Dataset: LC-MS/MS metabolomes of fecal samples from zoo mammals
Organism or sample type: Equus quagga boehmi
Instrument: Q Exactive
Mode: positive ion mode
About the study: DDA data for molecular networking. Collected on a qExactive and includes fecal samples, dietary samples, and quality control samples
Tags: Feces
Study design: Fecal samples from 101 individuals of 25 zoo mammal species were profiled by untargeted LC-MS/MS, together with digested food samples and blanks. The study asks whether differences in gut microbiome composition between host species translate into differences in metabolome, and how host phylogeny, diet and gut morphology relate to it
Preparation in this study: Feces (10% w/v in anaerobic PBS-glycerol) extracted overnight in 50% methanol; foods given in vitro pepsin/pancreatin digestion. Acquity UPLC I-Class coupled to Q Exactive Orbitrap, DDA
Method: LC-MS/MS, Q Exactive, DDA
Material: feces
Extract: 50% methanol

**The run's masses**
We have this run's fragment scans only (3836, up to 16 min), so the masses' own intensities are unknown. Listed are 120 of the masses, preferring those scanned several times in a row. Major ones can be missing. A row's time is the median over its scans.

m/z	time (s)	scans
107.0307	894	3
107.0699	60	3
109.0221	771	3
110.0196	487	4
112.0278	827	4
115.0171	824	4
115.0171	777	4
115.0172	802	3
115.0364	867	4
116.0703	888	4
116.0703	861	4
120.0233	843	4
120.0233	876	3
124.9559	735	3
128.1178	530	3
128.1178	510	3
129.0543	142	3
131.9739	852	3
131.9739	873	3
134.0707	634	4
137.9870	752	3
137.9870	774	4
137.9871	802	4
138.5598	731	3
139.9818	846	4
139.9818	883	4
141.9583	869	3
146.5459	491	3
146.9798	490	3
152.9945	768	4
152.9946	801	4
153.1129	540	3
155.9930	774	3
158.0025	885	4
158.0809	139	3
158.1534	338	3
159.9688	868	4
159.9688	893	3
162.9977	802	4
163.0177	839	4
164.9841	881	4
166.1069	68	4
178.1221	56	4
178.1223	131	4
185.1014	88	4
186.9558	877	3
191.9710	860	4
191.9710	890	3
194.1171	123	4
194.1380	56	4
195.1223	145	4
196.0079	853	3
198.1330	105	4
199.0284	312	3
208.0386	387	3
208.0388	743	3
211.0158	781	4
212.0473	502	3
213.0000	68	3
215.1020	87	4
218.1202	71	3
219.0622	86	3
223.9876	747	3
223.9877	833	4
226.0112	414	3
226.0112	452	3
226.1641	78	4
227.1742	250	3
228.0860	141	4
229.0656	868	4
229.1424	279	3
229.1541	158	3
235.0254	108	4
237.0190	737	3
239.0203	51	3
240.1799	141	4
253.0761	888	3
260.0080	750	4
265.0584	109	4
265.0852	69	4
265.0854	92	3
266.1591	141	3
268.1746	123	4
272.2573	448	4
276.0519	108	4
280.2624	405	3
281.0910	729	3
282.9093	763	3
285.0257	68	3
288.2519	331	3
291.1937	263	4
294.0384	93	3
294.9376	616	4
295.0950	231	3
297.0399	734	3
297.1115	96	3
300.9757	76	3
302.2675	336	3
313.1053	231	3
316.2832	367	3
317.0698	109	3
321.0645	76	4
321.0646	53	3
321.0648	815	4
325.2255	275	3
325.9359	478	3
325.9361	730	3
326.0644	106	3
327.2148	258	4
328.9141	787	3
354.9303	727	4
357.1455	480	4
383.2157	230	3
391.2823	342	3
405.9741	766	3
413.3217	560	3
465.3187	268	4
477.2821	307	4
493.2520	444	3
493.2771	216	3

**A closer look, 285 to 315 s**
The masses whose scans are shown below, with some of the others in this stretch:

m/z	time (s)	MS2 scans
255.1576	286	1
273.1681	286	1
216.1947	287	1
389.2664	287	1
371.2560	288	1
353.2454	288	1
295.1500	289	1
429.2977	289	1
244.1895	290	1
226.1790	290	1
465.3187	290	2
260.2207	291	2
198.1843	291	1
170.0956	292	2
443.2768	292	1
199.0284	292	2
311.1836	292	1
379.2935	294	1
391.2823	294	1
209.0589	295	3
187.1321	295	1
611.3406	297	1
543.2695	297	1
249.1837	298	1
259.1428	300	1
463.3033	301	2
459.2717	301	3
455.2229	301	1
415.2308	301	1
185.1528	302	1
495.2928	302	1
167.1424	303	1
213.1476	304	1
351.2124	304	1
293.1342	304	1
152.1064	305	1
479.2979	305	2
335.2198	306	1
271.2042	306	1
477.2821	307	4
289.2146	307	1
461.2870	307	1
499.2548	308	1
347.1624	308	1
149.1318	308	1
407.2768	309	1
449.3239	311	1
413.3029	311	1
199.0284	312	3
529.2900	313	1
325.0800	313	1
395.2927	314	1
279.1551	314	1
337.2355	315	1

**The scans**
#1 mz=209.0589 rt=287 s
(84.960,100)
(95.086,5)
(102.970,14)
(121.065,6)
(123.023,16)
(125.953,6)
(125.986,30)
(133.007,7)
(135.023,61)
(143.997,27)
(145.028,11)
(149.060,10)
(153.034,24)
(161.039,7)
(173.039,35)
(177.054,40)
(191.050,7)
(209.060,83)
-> Probably not a sample metabolite as such: calcium adduct ion, CaC8H13N2O2+.

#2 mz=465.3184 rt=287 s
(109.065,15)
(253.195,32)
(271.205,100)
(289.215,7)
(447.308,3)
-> Peaks explained: 289.215 C19H29O2+, 271.205 C19H27O+, 253.195 C19H25+, 109.065 C7H9O+. The ion is C27H45O6+.

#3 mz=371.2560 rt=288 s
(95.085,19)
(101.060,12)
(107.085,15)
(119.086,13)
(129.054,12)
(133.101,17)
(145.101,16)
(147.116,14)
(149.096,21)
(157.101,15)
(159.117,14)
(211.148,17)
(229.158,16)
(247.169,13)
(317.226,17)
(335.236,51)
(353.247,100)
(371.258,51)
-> Fragment formulas: 353.247 C24H33O2+, 335.236 C24H31O+, 149.096 C10H13O+, 95.085 C7H11+. The ion is C24H35O3+. Likely class: Steroids and steroid derivatives.

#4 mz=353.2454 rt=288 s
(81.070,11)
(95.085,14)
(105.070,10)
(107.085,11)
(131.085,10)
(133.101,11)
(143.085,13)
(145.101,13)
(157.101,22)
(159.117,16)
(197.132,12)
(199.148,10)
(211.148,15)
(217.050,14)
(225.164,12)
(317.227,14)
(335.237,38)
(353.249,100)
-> Assigned ions: 335.237 C24H31O+, 157.101 C12H13+. The ion is C24H33O2+. Likely class: Steroids and steroid derivatives.

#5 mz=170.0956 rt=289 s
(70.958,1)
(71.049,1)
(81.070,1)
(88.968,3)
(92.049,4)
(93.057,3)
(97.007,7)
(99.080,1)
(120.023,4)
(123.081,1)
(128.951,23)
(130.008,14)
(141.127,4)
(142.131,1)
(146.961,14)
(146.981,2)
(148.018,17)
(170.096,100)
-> Mass differences fit C6H6 to 92.049. Best ion formula, uncertain: C12H12N+. May be an in-source fragment.

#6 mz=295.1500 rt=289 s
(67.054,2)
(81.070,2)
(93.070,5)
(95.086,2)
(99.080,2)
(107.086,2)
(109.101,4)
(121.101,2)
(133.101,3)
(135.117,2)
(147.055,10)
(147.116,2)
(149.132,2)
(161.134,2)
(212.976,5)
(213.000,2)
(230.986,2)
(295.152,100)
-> C14H24NaO5+; most likely C14H24O5 as [M+Na]+. No structure assigned. Another ion of the same compound would help confirm this.

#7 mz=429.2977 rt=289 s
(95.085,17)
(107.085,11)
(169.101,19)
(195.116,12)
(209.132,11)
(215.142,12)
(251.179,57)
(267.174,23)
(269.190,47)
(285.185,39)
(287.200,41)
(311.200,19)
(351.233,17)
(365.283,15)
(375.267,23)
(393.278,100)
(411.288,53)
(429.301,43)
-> Fragments: 411.288 C27H39O3+, 393.278 C27H37O2+, 287.200 C19H27O2+, 285.185 C19H25O2+, 269.190 C19H25O+, 251.179 C19H23+. The ion is C27H41O4+. Likely class: Steroids and steroid derivatives.

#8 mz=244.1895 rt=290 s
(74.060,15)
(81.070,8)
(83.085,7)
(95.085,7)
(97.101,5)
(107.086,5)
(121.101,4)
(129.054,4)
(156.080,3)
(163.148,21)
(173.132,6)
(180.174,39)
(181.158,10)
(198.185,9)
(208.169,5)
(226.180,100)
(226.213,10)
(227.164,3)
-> Fragment formulas: 226.180 C13H24NO2+, 180.174 C12H22N+, 163.148 C12H19+. C13H26NO3+; most likely C13H25NO3 as [M+H]+. No structure assigned. Likely class: Fatty Acyls.
Structure candidates for C13H25NO3 [M+H]+, most likely first:
- 13-amino-13-oxotridecanoic acid, NC(=O)CCCCCCCCCCCC(=O)O (in silico) 0.21
- something else 0.79

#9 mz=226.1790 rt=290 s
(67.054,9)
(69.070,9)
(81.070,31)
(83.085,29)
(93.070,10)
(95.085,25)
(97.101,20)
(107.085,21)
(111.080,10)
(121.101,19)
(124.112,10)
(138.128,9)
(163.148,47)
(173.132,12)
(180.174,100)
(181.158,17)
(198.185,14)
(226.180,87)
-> Comes out with scan 8, and the two masses fit one molecule, C13H25NO3, as [M+H]+ there and [M+H-H2O]+ here. That would make the ion C13H24NO2+.

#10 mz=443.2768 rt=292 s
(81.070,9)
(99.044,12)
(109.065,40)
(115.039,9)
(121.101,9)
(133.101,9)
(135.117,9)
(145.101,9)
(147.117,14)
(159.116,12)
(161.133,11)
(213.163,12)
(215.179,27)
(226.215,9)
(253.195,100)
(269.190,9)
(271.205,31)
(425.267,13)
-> Assigned product ions: 271.205 C19H27O+, 253.195 C19H25+, 109.065 C7H9O+. Best ion formula, uncertain: C27H39O5+. Likely class: Steroids and steroid derivatives.

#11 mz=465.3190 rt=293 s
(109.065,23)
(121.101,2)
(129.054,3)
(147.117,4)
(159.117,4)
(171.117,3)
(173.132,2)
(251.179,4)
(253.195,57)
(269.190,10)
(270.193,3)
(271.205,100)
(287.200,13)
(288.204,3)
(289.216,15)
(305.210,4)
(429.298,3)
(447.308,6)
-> Assigned product ions: 271.205 C19H27O+, 253.195 C19H25+, 109.065 C7H9O+. The ion is C27H45O6+.

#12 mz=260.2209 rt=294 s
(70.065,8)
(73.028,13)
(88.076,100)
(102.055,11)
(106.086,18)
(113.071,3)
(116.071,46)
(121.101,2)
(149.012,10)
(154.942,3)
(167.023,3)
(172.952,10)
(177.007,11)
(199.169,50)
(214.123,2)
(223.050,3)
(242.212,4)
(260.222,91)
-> Peaks explained: 199.169 C12H23O2+, 88.076 C4H10NO+. The ion is C14H30NO3+.

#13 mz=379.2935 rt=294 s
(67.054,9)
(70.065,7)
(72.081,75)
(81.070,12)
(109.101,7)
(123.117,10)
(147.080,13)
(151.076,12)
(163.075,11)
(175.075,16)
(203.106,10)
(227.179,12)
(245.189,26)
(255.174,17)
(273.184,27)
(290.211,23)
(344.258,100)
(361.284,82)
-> Peaks explained: 361.284 C22H37N2O2+, 344.258 C22H34NO2+. C22H39N2O3+; most likely C22H38N2O3 as [M+H]+. No structure assigned.

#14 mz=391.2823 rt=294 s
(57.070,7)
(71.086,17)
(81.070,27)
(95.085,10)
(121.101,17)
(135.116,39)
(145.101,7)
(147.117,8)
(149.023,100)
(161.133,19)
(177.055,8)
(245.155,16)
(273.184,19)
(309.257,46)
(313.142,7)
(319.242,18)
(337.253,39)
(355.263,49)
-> Peaks explained: 355.263 C24H35O2+, 337.253 C24H33O+, 309.257 C23H33+, 149.023 C8H5O3+, 135.116 C10H15+, 81.070 C6H9+. The ion is C24H39O4+.

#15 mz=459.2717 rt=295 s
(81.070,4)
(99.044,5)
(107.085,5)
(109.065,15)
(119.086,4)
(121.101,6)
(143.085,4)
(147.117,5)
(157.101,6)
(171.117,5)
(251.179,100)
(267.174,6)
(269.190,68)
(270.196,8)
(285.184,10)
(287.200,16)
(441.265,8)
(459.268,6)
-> Assigned ions: 287.200 C19H27O2+, 285.184 C19H25O2+, 269.190 C19H25O+, 251.179 C19H23+, 157.101 C12H13+, 109.065 C7H9O+. The ion is C27H39O6+. Likely class: Steroids and steroid derivatives.

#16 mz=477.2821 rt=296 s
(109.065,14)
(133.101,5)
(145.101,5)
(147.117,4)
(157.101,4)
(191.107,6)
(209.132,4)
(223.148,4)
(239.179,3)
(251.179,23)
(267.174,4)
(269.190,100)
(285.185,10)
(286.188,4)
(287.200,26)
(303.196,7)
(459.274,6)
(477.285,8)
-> Fragments: 287.200 C19H27O2+, 269.190 C19H25O+, 251.179 C19H23+, 109.065 C7H9O+. Best ion formula, uncertain: C27H41O7+.

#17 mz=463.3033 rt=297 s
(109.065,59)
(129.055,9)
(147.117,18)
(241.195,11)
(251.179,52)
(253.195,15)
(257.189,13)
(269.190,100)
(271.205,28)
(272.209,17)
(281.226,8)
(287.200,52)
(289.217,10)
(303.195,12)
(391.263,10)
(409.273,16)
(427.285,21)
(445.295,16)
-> Fragments: 287.200 C19H27O2+, 269.190 C19H25O+, 251.179 C19H23+, 109.065 C7H9O+. The ion is C27H43O6+.

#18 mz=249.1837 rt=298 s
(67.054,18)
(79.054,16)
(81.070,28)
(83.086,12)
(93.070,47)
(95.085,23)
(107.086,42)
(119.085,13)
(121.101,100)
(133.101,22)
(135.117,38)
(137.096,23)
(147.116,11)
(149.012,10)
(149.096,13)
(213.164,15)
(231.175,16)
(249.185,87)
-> Fragment formulas: 121.101 C9H13+, 107.086 C8H11+, 93.070 C7H9+. The ion is C16H25O2+.

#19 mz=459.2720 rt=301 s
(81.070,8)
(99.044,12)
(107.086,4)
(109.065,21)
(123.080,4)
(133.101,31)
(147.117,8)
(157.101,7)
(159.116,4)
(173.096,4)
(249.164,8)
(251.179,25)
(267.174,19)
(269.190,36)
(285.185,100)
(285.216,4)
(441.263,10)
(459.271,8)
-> Fragments: 285.185 C19H25O2+, 269.190 C19H25O+, 251.179 C19H23+, 133.101 C10H13+. The ion is C27H39O6+. Likely class: Steroids and steroid derivatives.

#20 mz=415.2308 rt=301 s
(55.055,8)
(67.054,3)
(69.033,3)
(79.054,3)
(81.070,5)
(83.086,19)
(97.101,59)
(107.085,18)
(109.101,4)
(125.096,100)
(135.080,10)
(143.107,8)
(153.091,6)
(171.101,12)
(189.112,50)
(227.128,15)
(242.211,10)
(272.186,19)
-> Peaks explained: 189.112 C9H17O4+, 125.096 C8H13O+, 97.101 C7H13+. The ion is C21H35O8+.

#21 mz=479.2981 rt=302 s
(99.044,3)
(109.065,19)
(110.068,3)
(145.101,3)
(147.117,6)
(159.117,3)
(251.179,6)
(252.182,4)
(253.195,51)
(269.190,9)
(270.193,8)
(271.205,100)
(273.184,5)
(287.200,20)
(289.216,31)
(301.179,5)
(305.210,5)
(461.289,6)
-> Peaks explained: 289.216 C19H29O2+, 271.205 C19H27O+, 253.195 C19H25+. The ion is C27H43O7+.

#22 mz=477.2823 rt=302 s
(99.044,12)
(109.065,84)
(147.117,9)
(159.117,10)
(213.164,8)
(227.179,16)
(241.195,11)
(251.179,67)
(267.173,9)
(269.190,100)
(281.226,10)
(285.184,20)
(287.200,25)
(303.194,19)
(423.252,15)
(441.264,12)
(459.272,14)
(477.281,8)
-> Assigned product ions: 269.190 C19H25O+, 251.179 C19H23+, 109.065 C7H9O+. The ion is C27H41O7+.

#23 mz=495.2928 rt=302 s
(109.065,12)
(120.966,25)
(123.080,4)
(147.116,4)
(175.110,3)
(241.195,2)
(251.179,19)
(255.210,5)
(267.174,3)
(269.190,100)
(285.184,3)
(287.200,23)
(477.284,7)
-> Assigned ions: 287.200 C19H27O2+, 269.190 C19H25O+, 251.179 C19H23+. Best ion formula, uncertain: C27H43O8+.

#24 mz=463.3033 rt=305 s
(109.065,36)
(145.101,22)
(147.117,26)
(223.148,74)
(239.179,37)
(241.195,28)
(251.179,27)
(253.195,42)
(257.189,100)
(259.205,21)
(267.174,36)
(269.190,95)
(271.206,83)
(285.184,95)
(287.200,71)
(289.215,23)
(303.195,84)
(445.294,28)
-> Peaks explained: 303.195 C19H27O3+, 285.184 C19H25O2+, 271.206 C19H27O+, 269.190 C19H25O+, 257.189 C18H25O+, 223.148 C17H19+. The ion is C27H43O6+.

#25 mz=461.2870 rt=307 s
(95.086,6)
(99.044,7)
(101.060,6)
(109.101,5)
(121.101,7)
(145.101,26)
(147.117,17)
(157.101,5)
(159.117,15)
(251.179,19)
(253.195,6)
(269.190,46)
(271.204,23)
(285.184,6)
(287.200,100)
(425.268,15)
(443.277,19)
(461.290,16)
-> Assigned ions: 287.200 C19H27O2+, 269.190 C19H25O+, 145.101 C11H13+. The ion is C27H41O6+.

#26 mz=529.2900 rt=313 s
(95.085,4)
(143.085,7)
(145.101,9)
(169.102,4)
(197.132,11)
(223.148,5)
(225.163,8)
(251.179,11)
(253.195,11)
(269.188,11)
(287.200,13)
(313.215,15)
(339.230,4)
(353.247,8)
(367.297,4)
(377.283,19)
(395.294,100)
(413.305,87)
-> Fragment formulas: 313.215 C21H29O2+, 287.200 C19H27O2+, 269.188 C12H30O4P+, 253.195 C19H25+, 251.179 C19H23+, 197.132 C15H17+. Best ion formula, uncertain: C27H46O8P+.

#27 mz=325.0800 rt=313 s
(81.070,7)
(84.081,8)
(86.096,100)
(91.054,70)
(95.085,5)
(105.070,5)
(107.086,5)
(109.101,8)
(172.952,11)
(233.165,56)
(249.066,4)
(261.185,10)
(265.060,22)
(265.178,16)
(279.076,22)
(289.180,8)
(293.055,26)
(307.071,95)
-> Mass differences fit H2O to 307.071, CH4O to 293.055, CH2O2 to 279.076, C2H4O2 to 265.060. Fragments: 307.071 C17H11N2O4+, 91.054 C7H7+. Best ion formula, uncertain: C17H13N2O5+.

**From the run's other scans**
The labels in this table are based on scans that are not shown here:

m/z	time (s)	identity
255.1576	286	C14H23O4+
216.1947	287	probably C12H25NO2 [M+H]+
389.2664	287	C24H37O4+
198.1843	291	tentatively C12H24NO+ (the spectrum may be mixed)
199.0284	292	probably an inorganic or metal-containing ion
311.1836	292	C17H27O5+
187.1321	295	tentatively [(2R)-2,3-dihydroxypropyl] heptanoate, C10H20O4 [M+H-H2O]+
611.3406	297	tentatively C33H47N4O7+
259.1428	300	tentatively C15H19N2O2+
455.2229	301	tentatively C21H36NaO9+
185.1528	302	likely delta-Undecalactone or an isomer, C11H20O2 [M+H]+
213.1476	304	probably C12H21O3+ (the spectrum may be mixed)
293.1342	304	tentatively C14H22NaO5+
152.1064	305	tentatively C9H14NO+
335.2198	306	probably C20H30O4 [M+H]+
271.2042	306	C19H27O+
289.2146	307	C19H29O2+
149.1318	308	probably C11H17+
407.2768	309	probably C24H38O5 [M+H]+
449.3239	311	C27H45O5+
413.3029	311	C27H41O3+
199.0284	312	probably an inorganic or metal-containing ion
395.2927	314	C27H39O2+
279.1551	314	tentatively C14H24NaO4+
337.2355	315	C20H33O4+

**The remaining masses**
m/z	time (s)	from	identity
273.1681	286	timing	probably [M+H]+ of the molecule that gives 295.1500 (C14H24O5)
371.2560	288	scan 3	C24H35O3+
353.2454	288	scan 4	C24H33O2+
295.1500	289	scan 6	probably C14H24O5 [M+Na]+
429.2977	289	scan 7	C27H41O4+
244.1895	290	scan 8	probably C13H25NO3 [M+H]+
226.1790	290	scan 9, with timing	probably [M+H-H2O]+ of the molecule that gives 244.1895 (C13H25NO3)
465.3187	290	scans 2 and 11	C27H45O6+
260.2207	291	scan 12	C14H30NO3+
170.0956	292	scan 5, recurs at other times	tentatively C12H12N+ (perhaps background, or a peak's tail)
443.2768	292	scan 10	tentatively C27H39O5+
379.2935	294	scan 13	probably C22H38N2O3 [M+H]+
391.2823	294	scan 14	C24H39O4+
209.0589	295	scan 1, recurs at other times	probably a calcium adduct ion (perhaps background, or a peak's tail)
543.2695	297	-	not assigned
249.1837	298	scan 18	C16H25O2+
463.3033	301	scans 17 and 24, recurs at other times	C27H43O6+ (perhaps background, or a peak's tail)
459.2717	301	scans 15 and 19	C27H39O6+
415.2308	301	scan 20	C21H35O8+
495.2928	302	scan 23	tentatively C27H43O8+
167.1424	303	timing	probably [M+H-H2O]+ of the molecule that gives 185.1528 (likely delta-Undecalactone or an isomer)
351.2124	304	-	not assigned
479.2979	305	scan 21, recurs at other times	C27H43O7+ (perhaps background, or a peak's tail)
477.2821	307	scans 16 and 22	tentatively C27H41O7+
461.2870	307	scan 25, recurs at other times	C27H41O6+ (perhaps background, or a peak's tail)
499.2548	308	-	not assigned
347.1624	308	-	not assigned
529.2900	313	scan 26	tentatively C27H46O8P+
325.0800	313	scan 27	tentatively C17H13N2O5+

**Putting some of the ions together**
- At 289 s, 2 masses probably come from one molecule, C14H24O5: 295.1500 [M+Na]+ and 273.1681 [M+H]+.
- At 290 s, 2 masses probably come from one molecule, C13H25NO3: 244.1895 [M+H]+ and 226.1790 [M+H-H2O]+.
- At 302 s, 2 masses probably come from one molecule, likely delta-Undecalactone or an isomer (C11H20O2): 185.1528 [M+H]+ and 167.1424 [M+H-H2O]+.